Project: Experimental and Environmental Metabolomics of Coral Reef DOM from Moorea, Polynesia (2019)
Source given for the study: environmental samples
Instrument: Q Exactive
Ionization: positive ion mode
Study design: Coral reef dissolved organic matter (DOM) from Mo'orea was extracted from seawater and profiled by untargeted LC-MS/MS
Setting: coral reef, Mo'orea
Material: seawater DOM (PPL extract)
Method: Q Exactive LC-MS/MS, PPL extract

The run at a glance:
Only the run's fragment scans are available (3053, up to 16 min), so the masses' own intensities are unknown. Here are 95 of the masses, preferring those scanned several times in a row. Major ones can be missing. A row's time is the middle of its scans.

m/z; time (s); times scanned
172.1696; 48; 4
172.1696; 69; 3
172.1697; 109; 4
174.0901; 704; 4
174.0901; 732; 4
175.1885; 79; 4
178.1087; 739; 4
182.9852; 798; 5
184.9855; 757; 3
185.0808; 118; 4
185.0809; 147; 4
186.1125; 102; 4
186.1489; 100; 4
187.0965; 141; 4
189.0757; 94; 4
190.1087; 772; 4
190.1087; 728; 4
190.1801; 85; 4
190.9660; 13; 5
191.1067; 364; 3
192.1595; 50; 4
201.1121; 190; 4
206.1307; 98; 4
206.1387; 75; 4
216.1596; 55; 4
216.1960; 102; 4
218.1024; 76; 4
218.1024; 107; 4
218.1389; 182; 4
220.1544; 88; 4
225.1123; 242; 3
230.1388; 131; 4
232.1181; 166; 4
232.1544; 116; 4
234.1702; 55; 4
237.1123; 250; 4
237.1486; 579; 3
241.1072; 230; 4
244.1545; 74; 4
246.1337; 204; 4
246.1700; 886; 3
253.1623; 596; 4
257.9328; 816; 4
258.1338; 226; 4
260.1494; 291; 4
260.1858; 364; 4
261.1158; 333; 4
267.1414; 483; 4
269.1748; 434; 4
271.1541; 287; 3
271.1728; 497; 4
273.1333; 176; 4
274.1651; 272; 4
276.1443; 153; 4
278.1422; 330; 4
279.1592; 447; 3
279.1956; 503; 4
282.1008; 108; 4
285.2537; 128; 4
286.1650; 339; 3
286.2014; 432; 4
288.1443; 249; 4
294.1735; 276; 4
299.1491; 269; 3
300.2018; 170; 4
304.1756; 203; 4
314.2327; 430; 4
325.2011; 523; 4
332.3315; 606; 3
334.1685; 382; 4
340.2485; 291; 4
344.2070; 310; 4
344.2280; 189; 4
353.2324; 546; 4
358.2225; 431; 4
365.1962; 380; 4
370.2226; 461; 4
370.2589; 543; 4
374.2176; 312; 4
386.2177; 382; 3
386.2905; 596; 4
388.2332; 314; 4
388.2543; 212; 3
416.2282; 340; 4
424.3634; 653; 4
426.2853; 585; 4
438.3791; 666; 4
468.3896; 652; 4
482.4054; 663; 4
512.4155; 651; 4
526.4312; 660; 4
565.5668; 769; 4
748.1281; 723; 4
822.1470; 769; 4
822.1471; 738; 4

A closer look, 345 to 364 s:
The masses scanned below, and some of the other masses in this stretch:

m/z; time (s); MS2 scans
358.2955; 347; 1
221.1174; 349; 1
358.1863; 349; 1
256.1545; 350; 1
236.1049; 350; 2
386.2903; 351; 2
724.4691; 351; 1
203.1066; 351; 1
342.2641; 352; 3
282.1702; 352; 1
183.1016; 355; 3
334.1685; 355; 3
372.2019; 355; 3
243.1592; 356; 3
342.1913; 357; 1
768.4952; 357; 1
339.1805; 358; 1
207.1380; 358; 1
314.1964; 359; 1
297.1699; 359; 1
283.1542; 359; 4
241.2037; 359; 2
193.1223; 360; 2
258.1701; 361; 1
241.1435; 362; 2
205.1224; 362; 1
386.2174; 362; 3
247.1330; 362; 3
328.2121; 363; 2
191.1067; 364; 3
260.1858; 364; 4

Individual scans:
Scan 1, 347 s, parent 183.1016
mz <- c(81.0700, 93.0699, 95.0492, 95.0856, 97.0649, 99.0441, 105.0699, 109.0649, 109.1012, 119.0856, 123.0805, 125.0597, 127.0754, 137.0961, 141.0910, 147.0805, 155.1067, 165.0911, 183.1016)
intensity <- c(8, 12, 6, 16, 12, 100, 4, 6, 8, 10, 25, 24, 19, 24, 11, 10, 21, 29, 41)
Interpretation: Composition C10H15O3+; not identified further. Possibly formed in the source.

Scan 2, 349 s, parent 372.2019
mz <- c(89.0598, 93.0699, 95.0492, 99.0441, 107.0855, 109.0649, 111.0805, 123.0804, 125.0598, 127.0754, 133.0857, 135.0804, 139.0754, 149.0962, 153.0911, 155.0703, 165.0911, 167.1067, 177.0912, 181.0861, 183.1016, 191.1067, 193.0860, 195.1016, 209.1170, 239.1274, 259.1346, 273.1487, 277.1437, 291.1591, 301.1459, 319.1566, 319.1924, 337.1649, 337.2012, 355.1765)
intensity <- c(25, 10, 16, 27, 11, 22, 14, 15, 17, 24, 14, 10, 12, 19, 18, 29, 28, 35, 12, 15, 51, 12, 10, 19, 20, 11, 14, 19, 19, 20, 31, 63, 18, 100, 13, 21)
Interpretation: Assigned ions: 337.1649 C18H25O6+, 183.1016 C10H15O3+. C18H30NO7+; most likely C18H26O7 as [M+NH4]+. No structure assigned.

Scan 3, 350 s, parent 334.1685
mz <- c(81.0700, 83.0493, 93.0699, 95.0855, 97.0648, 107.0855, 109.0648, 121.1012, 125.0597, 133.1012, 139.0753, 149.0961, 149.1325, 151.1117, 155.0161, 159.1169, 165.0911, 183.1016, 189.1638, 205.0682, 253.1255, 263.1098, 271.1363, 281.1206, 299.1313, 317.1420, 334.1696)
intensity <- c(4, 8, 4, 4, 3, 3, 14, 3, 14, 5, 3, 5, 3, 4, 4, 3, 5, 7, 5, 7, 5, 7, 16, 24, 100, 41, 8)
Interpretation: Assigned ions: 317.1420 C15H25O5S+, 299.1313 C15H23O4S+, 281.1206 C15H21O3S+, 271.1363 C14H23O3S+. C15H28NO5S+; most likely C15H24O5S as [M+NH4]+. No structure assigned.

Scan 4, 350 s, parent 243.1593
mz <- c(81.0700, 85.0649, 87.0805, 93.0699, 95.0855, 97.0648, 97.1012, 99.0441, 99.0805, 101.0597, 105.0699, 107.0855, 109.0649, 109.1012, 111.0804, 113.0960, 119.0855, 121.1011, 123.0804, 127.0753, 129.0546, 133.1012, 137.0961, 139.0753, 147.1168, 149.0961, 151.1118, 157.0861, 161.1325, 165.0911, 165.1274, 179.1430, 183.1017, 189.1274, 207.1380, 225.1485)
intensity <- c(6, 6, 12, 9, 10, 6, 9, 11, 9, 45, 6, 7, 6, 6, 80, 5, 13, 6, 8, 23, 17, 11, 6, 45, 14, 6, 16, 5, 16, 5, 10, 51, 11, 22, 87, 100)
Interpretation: Fragments: 225.1485 C13H21O3+, 207.1380 C13H19O2+, 179.1430 C12H19O+, 139.0753 C8H11O2+, 111.0804 C7H11O+, 101.0597 C5H9O2+. C13H23O4+; most likely C13H22O4 as [M+H]+. No structure assigned.

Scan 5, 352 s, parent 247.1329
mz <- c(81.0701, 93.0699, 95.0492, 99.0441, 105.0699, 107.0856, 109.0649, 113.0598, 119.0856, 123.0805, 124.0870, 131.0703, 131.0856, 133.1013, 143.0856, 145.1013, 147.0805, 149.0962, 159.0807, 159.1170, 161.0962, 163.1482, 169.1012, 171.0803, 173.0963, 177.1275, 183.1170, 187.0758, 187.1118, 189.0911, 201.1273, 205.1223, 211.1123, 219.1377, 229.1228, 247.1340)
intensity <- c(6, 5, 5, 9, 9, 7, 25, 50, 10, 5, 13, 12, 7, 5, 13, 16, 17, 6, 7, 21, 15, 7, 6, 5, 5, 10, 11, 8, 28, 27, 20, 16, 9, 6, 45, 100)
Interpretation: Assigned product ions: 229.1228 C15H17O2+, 189.0911 C12H13O2+, 187.1118 C13H15O+, 159.1170 C12H15+, 113.0598 C6H9O2+, 109.0649 C7H9O+. Composition C15H19O3+; not identified further.

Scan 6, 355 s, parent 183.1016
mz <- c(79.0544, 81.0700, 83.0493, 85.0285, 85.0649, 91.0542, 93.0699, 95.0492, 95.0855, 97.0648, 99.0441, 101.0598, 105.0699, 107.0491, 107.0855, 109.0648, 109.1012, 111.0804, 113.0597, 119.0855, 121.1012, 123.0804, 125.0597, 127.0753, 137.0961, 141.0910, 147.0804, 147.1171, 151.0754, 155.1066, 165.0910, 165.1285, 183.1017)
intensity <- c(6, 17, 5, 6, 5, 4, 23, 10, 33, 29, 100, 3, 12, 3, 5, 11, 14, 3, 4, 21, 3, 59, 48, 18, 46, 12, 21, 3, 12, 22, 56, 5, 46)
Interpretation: Peaks explained: 165.0910 C10H13O2+, 137.0961 C9H13O+, 125.0597 C7H9O2+, 99.0441 C5H7O2+, 97.0648 C6H9O+, 95.0855 C7H11+. Composition C10H15O3+; not identified further. Possibly formed in the source.

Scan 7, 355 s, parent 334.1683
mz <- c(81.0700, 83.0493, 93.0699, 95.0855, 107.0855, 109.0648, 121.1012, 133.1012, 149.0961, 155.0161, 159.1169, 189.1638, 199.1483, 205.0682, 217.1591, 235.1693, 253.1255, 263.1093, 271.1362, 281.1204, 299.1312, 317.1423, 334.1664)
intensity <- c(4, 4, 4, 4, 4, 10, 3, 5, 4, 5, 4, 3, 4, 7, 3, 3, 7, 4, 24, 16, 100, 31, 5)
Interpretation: Peaks explained: 317.1423 C15H25O5S+, 299.1312 C15H23O4S+, 271.1362 C14H23O3S+. C15H28NO5S+; most likely C15H24O5S as [M+NH4]+. No structure assigned.

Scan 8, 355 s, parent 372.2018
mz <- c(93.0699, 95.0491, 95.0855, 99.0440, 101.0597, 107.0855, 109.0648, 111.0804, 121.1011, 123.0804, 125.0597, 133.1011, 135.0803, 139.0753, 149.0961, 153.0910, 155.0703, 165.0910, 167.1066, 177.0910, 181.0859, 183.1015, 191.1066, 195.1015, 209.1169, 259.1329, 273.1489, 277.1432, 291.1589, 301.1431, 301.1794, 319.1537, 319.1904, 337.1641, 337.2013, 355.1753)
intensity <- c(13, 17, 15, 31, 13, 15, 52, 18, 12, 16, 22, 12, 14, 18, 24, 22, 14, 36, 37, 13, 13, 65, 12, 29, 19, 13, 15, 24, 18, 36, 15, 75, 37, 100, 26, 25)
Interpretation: C18H30NO7+; most likely C18H26O7 as [M+NH4]+. No structure assigned.

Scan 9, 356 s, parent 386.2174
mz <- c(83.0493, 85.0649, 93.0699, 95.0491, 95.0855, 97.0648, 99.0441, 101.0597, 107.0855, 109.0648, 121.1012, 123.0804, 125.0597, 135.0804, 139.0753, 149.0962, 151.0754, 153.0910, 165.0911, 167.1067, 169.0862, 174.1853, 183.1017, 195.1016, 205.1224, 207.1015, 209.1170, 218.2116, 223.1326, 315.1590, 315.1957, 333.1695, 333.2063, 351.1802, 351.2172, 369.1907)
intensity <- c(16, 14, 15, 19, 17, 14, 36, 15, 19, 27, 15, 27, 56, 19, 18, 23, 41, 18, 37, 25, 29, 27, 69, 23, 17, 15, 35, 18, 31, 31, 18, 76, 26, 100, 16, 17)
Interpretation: Assigned product ions: 351.1802 C19H27O6+, 333.1695 C19H25O5+, 183.1017 C10H15O3+. Composition C19H32NO7+; not identified further.

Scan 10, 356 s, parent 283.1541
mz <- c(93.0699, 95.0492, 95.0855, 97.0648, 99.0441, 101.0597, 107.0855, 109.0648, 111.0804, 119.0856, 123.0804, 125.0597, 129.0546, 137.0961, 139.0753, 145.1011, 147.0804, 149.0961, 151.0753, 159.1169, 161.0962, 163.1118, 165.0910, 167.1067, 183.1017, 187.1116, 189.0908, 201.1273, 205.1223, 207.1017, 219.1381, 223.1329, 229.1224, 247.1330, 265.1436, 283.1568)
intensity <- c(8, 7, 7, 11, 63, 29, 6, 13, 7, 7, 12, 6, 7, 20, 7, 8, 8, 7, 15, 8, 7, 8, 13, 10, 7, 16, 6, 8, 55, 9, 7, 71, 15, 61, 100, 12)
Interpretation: Composition C15H23O5+; not identified further.

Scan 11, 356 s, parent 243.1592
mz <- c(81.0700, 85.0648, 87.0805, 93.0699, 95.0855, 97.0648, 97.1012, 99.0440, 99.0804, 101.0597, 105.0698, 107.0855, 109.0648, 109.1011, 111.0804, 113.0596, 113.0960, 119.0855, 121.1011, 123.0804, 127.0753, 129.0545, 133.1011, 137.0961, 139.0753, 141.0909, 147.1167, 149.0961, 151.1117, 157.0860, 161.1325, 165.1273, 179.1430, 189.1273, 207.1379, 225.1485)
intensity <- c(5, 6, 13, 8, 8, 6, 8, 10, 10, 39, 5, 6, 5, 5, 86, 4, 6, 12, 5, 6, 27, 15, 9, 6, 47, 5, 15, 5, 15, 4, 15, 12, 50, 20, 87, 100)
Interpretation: Assigned ions: 225.1485 C13H21O3+, 207.1379 C13H19O2+, 179.1430 C12H19O+, 139.0753 C8H11O2+, 111.0804 C7H11O+, 101.0597 C5H9O2+. Composition C13H23O4+; not identified further.

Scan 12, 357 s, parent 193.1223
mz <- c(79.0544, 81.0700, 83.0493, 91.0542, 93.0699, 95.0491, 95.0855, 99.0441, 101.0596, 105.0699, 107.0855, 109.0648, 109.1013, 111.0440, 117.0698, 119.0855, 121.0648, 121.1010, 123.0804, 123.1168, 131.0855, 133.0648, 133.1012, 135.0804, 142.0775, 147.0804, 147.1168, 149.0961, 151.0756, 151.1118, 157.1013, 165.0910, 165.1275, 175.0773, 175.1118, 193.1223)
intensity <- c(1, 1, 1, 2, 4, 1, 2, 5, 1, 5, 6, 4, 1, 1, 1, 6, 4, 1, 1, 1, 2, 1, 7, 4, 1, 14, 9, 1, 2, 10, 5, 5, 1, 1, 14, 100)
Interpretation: Fragments: 175.1118 C12H15O+, 151.1118 C10H15O+, 147.0804 C10H11O+. Composition C12H17O2+; not identified further.

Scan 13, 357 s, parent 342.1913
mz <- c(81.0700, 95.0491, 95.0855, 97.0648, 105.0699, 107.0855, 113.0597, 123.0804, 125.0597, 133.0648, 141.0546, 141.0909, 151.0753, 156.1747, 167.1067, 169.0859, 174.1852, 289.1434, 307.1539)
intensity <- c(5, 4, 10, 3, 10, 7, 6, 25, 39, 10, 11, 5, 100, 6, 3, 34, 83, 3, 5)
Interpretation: Fragment formulas: 174.1852 C10H24NO+, 151.0753 C9H11O2+, 125.0597 C7H9O2+. Composition C17H28NO6+; not identified further.

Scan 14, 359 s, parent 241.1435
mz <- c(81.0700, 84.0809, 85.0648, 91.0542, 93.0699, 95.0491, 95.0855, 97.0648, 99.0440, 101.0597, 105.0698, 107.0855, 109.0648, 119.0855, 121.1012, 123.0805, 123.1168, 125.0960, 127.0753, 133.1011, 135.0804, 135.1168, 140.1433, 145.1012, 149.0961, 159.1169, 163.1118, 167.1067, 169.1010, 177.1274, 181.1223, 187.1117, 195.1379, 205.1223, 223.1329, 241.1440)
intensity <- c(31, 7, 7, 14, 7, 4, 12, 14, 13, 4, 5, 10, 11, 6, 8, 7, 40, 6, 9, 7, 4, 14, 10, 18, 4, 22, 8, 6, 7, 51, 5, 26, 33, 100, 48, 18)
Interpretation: Assigned ions: 223.1329 C13H19O3+, 205.1223 C13H17O2+, 177.1274 C12H17O+. Composition C13H21O4+; not identified further.

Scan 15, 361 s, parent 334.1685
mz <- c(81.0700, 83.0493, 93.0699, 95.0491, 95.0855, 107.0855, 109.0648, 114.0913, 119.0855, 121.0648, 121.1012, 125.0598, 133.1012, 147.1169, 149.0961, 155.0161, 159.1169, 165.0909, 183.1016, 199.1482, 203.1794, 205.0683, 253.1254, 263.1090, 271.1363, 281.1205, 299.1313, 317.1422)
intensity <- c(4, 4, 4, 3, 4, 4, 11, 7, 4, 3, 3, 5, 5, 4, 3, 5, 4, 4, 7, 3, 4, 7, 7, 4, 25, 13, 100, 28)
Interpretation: Peaks explained: 317.1422 C15H25O5S+, 299.1313 C15H23O4S+, 281.1205 C15H21O3S+, 271.1363 C14H23O3S+, 253.1254 C14H21O2S+, 109.0648 C7H9O+. C15H28NO5S+; most likely C15H24O5S as [M+NH4]+. No structure assigned.

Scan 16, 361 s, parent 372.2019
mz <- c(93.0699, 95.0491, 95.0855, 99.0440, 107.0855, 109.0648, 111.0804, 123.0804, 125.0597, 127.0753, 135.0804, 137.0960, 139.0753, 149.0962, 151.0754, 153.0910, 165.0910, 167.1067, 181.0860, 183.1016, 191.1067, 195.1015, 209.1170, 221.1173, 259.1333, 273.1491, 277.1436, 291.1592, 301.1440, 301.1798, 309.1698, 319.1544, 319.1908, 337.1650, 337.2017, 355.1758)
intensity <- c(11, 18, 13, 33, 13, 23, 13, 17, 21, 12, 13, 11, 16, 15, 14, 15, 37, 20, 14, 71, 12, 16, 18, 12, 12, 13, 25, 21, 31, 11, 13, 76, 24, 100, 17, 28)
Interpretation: Peaks explained: 337.1650 C18H25O6+, 319.1544 C18H23O5+. C18H30NO7+; most likely C18H26O7 as [M+NH4]+. No structure assigned.

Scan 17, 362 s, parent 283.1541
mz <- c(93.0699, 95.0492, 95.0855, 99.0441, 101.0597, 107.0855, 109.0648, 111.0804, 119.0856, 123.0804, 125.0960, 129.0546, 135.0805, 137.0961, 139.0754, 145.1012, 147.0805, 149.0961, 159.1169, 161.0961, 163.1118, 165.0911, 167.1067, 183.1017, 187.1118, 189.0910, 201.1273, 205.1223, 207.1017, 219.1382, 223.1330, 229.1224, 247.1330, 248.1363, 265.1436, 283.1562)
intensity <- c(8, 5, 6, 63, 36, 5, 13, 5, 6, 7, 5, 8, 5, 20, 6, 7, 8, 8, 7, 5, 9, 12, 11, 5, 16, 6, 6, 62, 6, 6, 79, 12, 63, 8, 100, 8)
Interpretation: Composition C15H23O5+; not identified further.

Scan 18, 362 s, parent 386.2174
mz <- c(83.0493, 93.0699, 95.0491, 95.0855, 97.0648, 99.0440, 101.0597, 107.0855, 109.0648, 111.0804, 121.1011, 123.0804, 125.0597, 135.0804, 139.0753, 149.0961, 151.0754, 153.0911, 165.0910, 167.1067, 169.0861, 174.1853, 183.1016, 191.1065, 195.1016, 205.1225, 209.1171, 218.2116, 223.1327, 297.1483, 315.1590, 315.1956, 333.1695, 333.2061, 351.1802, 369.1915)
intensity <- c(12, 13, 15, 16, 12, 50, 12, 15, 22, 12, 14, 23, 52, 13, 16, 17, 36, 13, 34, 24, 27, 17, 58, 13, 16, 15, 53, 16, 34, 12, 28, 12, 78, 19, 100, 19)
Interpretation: Fragment formulas: 351.1802 C19H27O6+, 333.1695 C19H25O5+. C19H32NO7+; most likely C19H28O7 as [M+NH4]+. No structure assigned.

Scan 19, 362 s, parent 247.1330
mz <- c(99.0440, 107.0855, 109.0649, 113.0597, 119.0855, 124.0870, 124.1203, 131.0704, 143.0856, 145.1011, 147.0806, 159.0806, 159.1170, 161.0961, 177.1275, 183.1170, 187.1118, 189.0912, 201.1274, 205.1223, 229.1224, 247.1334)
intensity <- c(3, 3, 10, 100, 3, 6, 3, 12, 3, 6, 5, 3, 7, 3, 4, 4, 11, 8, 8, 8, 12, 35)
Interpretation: Peaks explained: 229.1224 C15H17O2+, 131.0704 C6H11O3+, 113.0597 C6H9O2+. Composition C15H19O3+; not identified further.

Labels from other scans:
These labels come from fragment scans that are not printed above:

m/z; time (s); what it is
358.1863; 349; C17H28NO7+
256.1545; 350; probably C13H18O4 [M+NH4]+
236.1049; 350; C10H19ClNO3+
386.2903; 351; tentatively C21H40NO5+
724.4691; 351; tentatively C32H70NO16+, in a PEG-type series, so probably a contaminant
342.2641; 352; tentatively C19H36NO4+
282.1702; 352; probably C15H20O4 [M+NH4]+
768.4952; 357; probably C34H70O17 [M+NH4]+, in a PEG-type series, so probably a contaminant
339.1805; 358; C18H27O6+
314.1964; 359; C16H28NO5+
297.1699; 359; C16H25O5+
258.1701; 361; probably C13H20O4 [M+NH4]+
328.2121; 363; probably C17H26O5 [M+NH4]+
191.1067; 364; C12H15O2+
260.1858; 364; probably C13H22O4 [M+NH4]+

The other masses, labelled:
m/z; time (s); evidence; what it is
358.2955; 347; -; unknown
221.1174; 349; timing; probably [M+H-H2O]+ of the molecule that gives 256.1545 (C13H18O4)
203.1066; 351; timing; probably [M+H-2H2O]+ of the molecule that gives 256.1545 (C13H18O4)
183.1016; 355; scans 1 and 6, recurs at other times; C10H15O3+ (perhaps background, or a peak's tail)
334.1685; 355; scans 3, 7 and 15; probably C15H24O5S [M+NH4]+
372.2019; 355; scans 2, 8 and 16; probably C18H26O7 [M+NH4]+
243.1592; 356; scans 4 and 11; probably C13H22O4 [M+H]+
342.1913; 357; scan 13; C17H28NO6+
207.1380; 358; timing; probably [M+H-2H2O]+ of the molecule that gives 243.1592 (C13H22O4)
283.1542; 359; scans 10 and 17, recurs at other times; C15H23O5+ (perhaps background, or a peak's tail)
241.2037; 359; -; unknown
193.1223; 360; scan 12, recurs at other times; C12H17O2+ (perhaps background, or a peak's tail)
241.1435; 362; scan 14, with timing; probably [M+H]+ of the molecule that gives 258.1701 (C13H20O4)
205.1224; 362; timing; probably [M+H-2H2O]+ of the molecule that gives 258.1701 (C13H20O4)
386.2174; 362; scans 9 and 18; probably C19H28O7 [M+NH4]+
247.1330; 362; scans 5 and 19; C15H19O3+

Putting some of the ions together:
- At 350 s, 3 masses probably come from one molecule, C13H18O4: 256.1545 [M+NH4]+, 221.1174 [M+H-H2O]+ and 203.1066 [M+H-2H2O]+.
- At 356 s, 2 masses probably come from one molecule, C13H22O4: 243.1592 [M+H]+ and 207.1380 [M+H-2H2O]+.
- At 361 s, 3 masses probably come from one molecule, C13H20O4: 258.1701 [M+NH4]+, 241.1435 [M+H]+ and 205.1224 [M+H-2H2O]+.